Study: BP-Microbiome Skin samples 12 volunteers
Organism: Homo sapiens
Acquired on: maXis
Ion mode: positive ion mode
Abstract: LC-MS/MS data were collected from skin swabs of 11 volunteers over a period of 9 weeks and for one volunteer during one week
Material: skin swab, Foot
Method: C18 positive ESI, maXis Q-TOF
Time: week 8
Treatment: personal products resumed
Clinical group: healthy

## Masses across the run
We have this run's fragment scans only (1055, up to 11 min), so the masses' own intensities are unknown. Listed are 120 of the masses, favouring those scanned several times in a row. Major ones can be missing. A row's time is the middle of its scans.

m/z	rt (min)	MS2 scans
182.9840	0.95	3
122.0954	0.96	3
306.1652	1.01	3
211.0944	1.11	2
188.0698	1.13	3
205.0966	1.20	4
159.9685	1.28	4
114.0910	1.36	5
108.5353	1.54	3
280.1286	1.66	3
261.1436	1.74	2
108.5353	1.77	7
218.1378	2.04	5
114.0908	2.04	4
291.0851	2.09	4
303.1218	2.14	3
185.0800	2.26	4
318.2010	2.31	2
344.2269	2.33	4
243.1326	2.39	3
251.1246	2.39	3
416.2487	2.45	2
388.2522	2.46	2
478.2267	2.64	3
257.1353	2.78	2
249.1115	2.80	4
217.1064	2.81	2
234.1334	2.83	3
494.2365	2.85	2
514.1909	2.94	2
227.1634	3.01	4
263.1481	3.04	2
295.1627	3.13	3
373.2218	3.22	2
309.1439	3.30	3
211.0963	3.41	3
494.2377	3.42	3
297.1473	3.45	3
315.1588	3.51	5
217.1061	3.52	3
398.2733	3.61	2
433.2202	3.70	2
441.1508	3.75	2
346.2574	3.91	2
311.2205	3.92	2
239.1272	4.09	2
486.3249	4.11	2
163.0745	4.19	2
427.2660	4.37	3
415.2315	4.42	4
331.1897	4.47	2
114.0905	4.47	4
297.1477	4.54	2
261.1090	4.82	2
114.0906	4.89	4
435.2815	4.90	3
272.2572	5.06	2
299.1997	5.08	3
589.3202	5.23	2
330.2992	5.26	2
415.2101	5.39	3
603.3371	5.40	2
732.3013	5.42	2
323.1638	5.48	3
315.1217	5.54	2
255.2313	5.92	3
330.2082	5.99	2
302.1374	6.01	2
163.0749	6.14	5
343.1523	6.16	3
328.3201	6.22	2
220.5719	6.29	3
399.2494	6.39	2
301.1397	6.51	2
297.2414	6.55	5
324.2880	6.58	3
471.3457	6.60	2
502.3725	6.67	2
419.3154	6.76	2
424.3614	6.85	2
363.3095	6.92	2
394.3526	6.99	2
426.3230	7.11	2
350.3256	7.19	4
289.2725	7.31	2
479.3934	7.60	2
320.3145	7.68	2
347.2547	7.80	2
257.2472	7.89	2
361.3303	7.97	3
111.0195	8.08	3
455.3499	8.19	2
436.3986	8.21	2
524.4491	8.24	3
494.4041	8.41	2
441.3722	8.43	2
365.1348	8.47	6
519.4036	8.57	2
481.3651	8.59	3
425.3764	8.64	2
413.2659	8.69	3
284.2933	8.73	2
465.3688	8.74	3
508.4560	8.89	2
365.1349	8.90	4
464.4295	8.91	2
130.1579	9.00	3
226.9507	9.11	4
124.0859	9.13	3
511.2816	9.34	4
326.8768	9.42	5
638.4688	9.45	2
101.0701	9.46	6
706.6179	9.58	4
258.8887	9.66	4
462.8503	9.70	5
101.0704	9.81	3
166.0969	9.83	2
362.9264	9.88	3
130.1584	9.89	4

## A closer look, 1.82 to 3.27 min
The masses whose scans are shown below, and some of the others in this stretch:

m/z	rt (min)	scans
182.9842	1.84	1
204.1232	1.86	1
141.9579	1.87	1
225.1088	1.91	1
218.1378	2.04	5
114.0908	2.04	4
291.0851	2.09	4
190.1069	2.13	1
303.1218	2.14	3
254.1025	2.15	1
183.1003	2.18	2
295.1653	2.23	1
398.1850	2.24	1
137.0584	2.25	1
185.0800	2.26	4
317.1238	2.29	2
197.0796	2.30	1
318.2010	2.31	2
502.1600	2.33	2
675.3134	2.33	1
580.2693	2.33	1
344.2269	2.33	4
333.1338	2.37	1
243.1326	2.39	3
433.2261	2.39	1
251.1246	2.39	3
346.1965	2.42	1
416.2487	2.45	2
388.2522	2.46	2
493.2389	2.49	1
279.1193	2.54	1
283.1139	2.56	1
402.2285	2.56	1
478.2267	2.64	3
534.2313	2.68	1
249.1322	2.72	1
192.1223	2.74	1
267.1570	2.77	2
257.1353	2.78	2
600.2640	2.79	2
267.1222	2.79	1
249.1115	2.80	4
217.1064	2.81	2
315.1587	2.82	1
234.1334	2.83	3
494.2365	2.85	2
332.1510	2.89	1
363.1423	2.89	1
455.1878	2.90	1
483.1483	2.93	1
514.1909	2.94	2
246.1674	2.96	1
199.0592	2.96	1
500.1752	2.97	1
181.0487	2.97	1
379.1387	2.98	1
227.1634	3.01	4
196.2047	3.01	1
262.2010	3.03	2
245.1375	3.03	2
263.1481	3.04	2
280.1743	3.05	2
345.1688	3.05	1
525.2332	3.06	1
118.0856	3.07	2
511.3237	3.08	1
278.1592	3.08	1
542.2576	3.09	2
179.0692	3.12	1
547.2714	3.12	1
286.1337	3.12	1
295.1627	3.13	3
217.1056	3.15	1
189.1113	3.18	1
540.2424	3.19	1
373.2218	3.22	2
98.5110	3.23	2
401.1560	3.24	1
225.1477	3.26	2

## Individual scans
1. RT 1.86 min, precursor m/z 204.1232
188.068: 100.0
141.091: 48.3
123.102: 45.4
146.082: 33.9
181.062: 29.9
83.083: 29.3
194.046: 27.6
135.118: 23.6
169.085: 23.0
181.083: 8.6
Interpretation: Precursor loses H2O + NH3 to 169.085. By mass alone: 135.118 C10H15+.

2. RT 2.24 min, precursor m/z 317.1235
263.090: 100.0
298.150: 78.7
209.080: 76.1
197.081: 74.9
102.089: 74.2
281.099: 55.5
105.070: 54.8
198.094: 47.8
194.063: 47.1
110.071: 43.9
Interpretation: Ion formula probably C14H21O8+. Some main peaks are unassigned, so the spectrum may be mixed.

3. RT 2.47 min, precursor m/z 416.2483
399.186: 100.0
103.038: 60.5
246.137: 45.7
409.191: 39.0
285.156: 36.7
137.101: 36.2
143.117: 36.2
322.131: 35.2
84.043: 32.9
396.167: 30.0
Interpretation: By mass alone: 103.038 C4H7O3+.

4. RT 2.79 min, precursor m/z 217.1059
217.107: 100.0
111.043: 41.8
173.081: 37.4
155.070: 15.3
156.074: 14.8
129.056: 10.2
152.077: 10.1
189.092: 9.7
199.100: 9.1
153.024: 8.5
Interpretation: Composition C10H17O5+; not identified further. A better scan would help confirm this.

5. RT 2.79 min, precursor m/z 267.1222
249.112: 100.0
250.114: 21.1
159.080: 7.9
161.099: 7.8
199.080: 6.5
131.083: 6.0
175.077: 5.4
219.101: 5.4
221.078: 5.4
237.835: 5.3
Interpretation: Likely formula C14H18O5 ([M+H]+, ion C14H19O5+).
Annotated peaks:
- 249.112 = C14H17O4+ (H2O lost)
- 219.101 = C13H15O3+ (CH4O2 lost)
- 159.080 = C11H11O+ (C3H8O4 lost)

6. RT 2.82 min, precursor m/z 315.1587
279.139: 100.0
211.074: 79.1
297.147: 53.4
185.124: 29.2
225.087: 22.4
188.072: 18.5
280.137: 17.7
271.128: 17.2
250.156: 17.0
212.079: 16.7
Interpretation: Composition C19H23O4+; not identified further. Some main peaks are unassigned, so the spectrum may be mixed.

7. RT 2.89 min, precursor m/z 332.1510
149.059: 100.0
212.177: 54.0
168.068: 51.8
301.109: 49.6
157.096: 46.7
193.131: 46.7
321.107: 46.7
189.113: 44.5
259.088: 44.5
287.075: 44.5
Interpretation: Ion formula probably C18H22NO5+. A better scan would help confirm this. Some main peaks are unassigned, so the spectrum may be mixed.

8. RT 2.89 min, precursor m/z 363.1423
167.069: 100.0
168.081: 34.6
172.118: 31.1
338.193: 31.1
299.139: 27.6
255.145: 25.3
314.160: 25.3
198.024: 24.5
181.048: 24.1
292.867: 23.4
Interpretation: By mass alone: 172.118 C6H14N5O+.

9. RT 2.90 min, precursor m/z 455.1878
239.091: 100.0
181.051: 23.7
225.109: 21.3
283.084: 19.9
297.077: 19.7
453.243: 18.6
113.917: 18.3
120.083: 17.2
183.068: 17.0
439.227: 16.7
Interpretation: Composition C20H32NaO10+; not identified further. This ion alone may not settle the call.

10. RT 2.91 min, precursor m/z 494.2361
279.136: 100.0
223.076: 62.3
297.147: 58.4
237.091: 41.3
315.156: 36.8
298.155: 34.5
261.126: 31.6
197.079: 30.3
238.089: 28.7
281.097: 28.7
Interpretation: Ion formula probably C25H36NO9+. A better scan would help confirm this.
Annotated peaks:
- 315.156 = C19H23O4+ (C6H13NO5 lost)
- 297.147 = C19H21O3+ (C6H15NO6 lost)
- 261.126 = C19H17O+
- 237.091 = C16H13O2+
- 223.076 = C15H11O2+
- 197.079 = C10H13O4+

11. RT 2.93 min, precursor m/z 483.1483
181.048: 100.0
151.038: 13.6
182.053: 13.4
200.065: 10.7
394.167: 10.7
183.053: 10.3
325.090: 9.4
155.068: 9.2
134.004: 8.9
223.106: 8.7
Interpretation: Ion formula probably C22H27O12+. This ion alone may not settle the call.
Annotated peaks:
- 325.090 = C15H17O8+ (C7H10O4 lost)
- 181.048 = C9H9O4+
- 151.038 = C8H7O3+

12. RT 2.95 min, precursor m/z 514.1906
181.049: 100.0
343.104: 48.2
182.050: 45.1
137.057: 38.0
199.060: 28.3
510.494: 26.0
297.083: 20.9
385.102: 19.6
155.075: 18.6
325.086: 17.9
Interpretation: Ion formula probably C23H32NO12+.
Annotated peaks:
- 343.104 = C15H19O9+ (C8H13NO3 lost)
- 297.083 = C10H17O10+
- 199.060 = C9H11O5+
- 181.049 = C9H9O4+

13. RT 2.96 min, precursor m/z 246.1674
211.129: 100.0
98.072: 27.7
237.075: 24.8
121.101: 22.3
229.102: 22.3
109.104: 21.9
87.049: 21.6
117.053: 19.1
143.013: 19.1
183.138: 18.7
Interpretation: Precursor loses H2O + NH3 to 211.129.

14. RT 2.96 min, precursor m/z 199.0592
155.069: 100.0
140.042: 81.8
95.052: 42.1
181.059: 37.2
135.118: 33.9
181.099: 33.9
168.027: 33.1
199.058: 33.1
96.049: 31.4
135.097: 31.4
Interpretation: Likely formula C9H10O5 ([M+H]+, ion C9H11O5+). Some main peaks are unassigned, so the spectrum may be mixed.

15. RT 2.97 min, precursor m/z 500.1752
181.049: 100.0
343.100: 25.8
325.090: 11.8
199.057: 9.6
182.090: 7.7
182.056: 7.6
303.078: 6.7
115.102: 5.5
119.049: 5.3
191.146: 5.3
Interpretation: Likely formula C22H26O12 ([M+NH4]+, ion C22H30NO12+).
Ranked candidates for C22H26O12 [M+NH4]+:
- 0.37 4-Hydroxy-2-methoxyphenol 1-O-(6-O-syringoyl)glucoside, COc1cc(O)ccc1OC1OC(COC(=O)c2cc(OC)c(O)c(OC)c2)C(O)C(O)C1O
- 0.15 COc1cc(OC2OC(COC(=O)c3cc(OC)c(O)c(OC)c3)C(O)C(O)C2O)ccc1O
- 0.10 COc1ccc(OC2OC(COC(=O)c3cc(OC)c(O)c(OC)c3)C(O)C(O)C2O)c(O)c1
- 0.38 something else
Annotated peaks:
- 343.100 = C15H19O9+ (C7H11NO3 lost)
- 325.090 = C15H17O8+ (C7H13NO4 lost)
- 181.049 = C9H9O4+
- 119.049 = C8H7O+

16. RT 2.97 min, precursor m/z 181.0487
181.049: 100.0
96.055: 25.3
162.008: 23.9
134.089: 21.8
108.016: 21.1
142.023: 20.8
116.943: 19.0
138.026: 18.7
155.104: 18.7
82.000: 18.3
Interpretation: Ion formula probably C9H9O4+. A better scan would help confirm this. Some main peaks are unassigned, so the spectrum may be mixed.

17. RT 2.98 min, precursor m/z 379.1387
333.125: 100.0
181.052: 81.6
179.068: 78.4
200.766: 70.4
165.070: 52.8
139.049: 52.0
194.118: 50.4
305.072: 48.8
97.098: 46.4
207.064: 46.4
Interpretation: Ion formula probably C19H23O8+. The call may need more than this one scan. Some main peaks are unassigned, so the spectrum may be mixed.

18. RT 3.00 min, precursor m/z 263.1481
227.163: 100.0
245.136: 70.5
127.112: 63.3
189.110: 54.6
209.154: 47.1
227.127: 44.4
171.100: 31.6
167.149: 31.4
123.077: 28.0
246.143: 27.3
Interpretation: Composition C12H23O6+; not identified further. A better scan would help confirm this. Some main peaks are unassigned, so the spectrum may be mixed.

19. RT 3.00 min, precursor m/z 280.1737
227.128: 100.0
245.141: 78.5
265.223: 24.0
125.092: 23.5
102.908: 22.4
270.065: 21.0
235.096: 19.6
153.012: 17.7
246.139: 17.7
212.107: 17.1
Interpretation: Ion formula probably C12H26NO6+. A better scan would help confirm this. Some main peaks are unassigned, so the spectrum may be mixed.

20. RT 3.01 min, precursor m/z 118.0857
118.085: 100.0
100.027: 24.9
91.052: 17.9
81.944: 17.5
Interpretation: Ion formula probably C5H12NO2+. A better scan would help confirm this.

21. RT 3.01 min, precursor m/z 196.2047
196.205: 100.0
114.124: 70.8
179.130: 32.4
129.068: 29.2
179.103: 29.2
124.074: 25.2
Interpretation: Ion formula probably C13H26N+. Some main peaks are unassigned, so the spectrum may be mixed.

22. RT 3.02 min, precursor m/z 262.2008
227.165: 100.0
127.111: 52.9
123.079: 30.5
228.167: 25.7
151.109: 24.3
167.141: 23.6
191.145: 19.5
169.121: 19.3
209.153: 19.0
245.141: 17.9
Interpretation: Ion formula probably C13H28NO4+. Some main peaks are unassigned, so the spectrum may be mixed.

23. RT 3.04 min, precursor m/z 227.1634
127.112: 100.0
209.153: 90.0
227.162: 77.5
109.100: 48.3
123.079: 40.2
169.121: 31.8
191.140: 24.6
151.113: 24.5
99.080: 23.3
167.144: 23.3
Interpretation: Ion formula probably C13H23O3+.
Annotated peaks:
- 227.162 = C13H23O3+ (precursor)
- 209.153 = C13H21O2+ (H2O lost)
- 169.121 = C10H17O2+ (C3H6O lost)
- 167.144 = C11H19O+ (C2H4O2 lost)
- 151.113 = C10H15O+ (C3H8O2 lost)
- 127.112 = C8H15O+ (C5H8O2 lost)
- 123.079 = C8H11O+ (C5H12O2 lost)
- 109.100 = C8H13+ (C5H10O3 lost)
- 99.080 = C6H11O+ (C7H12O2 lost)

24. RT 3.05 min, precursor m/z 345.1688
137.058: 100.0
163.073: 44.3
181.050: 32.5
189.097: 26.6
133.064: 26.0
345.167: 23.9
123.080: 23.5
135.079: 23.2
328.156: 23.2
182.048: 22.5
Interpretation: Composition C20H25O5+; not identified further. Some main peaks are unassigned, so the spectrum may be mixed.

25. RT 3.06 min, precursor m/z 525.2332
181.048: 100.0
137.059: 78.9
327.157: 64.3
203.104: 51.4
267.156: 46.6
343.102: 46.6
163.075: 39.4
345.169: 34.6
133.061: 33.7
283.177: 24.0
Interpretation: Ion formula probably C26H37O11+.
Ranked candidates for C26H36O11 [M+H]+:
- 0.20 Secoisolariciresinol monoglucoside, COc1cc(CC(CO)C(COC2OC(CO)C(O)C(O)C2O)Cc2ccc(O)c(OC)c2)ccc1O
- 0.18 COc1cc(CC(CO)C(CO)Cc2ccc(OC3OC(CO)C(O)C(O)C3O)c(OC)c2)ccc1O
- 0.03 COc1cc(C(CCO)C(CCOC2OC(CO)C(O)C(O)C2O)c2ccc(O)c(OC)c2)ccc1O
- 0.59 something else
Annotated peaks:
- 345.169 = C20H25O5+ (C6H12O6 lost)
- 343.102 = C15H19O9+ (C11H18O2 lost)
- 327.157 = C20H23O4+ (C6H14O7 lost)
- 283.177 = C12H27O7+
- 267.156 = C15H23O4+
- 181.048 = C9H9O4+
- 163.075 = C10H11O2+
- 137.059 = C8H9O2+

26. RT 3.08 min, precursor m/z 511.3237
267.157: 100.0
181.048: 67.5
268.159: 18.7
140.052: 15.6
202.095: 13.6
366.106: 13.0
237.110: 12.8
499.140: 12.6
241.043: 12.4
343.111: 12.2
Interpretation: Composition C26H48NaO8+; not identified further. A better scan would help confirm this.

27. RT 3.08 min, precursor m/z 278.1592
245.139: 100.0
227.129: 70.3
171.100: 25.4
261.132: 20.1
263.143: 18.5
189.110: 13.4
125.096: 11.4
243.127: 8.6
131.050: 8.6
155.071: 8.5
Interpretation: Ion formula probably C12H24NO6+.

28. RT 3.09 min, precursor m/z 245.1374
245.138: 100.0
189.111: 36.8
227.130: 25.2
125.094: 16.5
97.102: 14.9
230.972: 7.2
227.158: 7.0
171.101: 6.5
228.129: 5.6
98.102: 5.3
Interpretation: Ion formula probably C12H21O5+.

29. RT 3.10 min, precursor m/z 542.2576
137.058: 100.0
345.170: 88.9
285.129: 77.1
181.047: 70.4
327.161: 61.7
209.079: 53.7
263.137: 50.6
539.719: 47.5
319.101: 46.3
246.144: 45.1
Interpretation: Ion formula probably C26H40NO11+. A better scan would help confirm this. Some main peaks are unassigned, so the spectrum may be mixed.

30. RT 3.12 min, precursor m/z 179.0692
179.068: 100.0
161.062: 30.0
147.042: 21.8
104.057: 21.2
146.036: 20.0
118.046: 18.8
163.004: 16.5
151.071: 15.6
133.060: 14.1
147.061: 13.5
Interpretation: Composition C10H11O3+; not identified further. A better scan would help confirm this.

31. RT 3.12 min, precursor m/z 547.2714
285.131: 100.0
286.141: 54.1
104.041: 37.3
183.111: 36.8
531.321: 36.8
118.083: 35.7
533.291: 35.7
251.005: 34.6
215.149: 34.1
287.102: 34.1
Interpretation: Composition C24H44NaO12+; not identified further. This ion alone may not settle the call.

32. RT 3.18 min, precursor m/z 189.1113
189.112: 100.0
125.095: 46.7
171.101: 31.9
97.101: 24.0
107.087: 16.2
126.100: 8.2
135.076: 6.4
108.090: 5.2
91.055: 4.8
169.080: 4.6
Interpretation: Likely formula C9H16O4 ([M+H]+, ion C9H17O4+). A better scan would help confirm this.
Ranked candidates for C9H16O4 [M+H]+:
- 0.36 Azelaic acid, O=C(O)CCCCCCCC(=O)O
- 0.64 something else
Annotated peaks:
- 189.112 = C9H17O4+ (precursor)
- 171.101 = C9H15O3+ (H2O lost)
- 125.095 = C8H13O+ (CH2O2 + H2O lost)
- 97.101 = C7H13+ (C2H4O4 lost)
- 91.055 = C7H7+

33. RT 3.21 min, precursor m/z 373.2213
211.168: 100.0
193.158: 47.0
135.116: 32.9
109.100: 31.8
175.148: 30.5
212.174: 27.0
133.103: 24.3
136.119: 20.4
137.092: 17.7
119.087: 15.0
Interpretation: Likely formula C19H32O7 ([M+H]+, ion C19H33O7+). Class: Fatty Acyls.
Annotated peaks:
- 211.168 = C13H23O2+ (C6H10O5 lost)
- 193.158 = C13H21O+ (C6H12O6 lost)
- 175.148 = C13H19+ (C6H14O7 lost)
- 135.116 = C10H15+
- 109.100 = C8H13+

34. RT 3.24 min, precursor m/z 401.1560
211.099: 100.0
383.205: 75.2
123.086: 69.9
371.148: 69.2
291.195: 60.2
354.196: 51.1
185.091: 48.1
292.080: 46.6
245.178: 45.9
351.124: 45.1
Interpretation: Ion formula probably C22H25O7+. A better scan would help confirm this. Some main peaks are unassigned, so the spectrum may be mixed.

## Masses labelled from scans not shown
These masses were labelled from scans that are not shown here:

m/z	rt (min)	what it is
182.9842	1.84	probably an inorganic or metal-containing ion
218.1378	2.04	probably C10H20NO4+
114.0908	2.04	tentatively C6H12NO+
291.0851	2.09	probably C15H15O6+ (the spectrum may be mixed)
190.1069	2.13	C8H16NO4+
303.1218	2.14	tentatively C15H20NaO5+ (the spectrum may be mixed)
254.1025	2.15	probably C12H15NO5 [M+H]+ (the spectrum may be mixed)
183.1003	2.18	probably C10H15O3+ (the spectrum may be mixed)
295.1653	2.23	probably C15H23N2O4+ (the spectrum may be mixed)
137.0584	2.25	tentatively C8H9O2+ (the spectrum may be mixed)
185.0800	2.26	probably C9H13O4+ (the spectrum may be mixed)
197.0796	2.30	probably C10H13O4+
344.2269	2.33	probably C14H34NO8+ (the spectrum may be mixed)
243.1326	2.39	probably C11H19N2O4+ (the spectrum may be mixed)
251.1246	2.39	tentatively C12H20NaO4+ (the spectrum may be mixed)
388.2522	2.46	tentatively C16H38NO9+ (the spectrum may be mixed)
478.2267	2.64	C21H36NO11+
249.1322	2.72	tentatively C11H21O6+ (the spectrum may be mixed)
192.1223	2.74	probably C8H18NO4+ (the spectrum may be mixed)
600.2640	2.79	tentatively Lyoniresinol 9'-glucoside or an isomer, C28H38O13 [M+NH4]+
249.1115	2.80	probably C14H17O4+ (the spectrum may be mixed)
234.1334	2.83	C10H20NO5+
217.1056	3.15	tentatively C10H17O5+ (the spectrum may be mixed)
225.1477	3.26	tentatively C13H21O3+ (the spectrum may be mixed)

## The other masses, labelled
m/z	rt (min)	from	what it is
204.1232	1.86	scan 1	unassigned
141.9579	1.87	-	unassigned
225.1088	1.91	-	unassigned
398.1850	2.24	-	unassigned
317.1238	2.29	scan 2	tentatively C14H21O8+ (the spectrum may be mixed)
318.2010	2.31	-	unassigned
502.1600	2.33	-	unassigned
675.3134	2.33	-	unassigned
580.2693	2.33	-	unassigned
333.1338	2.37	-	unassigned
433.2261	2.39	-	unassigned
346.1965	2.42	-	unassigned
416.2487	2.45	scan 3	unassigned
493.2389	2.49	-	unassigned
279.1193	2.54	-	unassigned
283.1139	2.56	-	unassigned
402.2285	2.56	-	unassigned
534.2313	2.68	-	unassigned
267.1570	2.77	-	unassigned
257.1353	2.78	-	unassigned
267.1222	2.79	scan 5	probably C14H18O5 [M+H]+
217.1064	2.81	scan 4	probably C10H17O5+
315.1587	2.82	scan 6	probably C19H23O4+ (the spectrum may be mixed)
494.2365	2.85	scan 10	tentatively C25H36NO9+
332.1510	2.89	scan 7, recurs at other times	tentatively C18H22NO5+ (the spectrum may be mixed) (perhaps background, or a peak's tail)
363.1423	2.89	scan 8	unassigned
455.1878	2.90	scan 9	probably C20H32NaO10+
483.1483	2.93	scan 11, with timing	probably [M+H]+ of the molecule that gives 500.1752 (C22H26O12)
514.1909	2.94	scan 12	tentatively C23H32NO12+
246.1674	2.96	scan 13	unassigned
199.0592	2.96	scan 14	probably C9H10O5 [M+H]+ (the spectrum may be mixed)
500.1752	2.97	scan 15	probably C22H26O12 [M+NH4]+
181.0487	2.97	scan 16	tentatively C9H9O4+ (the spectrum may be mixed)
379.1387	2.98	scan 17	tentatively C19H23O8+ (the spectrum may be mixed)
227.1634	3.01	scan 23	tentatively C13H23O3+
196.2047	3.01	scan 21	tentatively C13H26N+ (the spectrum may be mixed)
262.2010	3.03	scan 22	tentatively C13H28NO4+ (the spectrum may be mixed)
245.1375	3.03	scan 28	tentatively C12H21O5+
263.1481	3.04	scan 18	probably C12H23O6+ (the spectrum may be mixed)
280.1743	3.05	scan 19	tentatively C12H26NO6+ (the spectrum may be mixed)
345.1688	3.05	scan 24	probably C20H25O5+ (the spectrum may be mixed)
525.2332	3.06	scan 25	tentatively C26H37O11+
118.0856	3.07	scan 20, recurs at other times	tentatively C5H12NO2+ (perhaps background, or a peak's tail)
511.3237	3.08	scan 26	probably C26H48NaO8+
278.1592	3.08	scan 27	tentatively C12H24NO6+
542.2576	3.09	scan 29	tentatively C26H40NO11+ (the spectrum may be mixed)
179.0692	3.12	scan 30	probably C10H11O3+
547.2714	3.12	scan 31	probably C24H44NaO12+
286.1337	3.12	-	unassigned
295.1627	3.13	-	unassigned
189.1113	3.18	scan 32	probably C9H16O4 [M+H]+
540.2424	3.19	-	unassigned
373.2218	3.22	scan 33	probably C19H32O7 [M+H]+
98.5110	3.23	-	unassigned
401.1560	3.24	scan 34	tentatively C22H25O7+ (the spectrum may be mixed)

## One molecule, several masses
- At 2.97 min, 2 masses probably come from one molecule, C22H26O12: 500.1752 [M+NH4]+ and 483.1483 [M+H]+.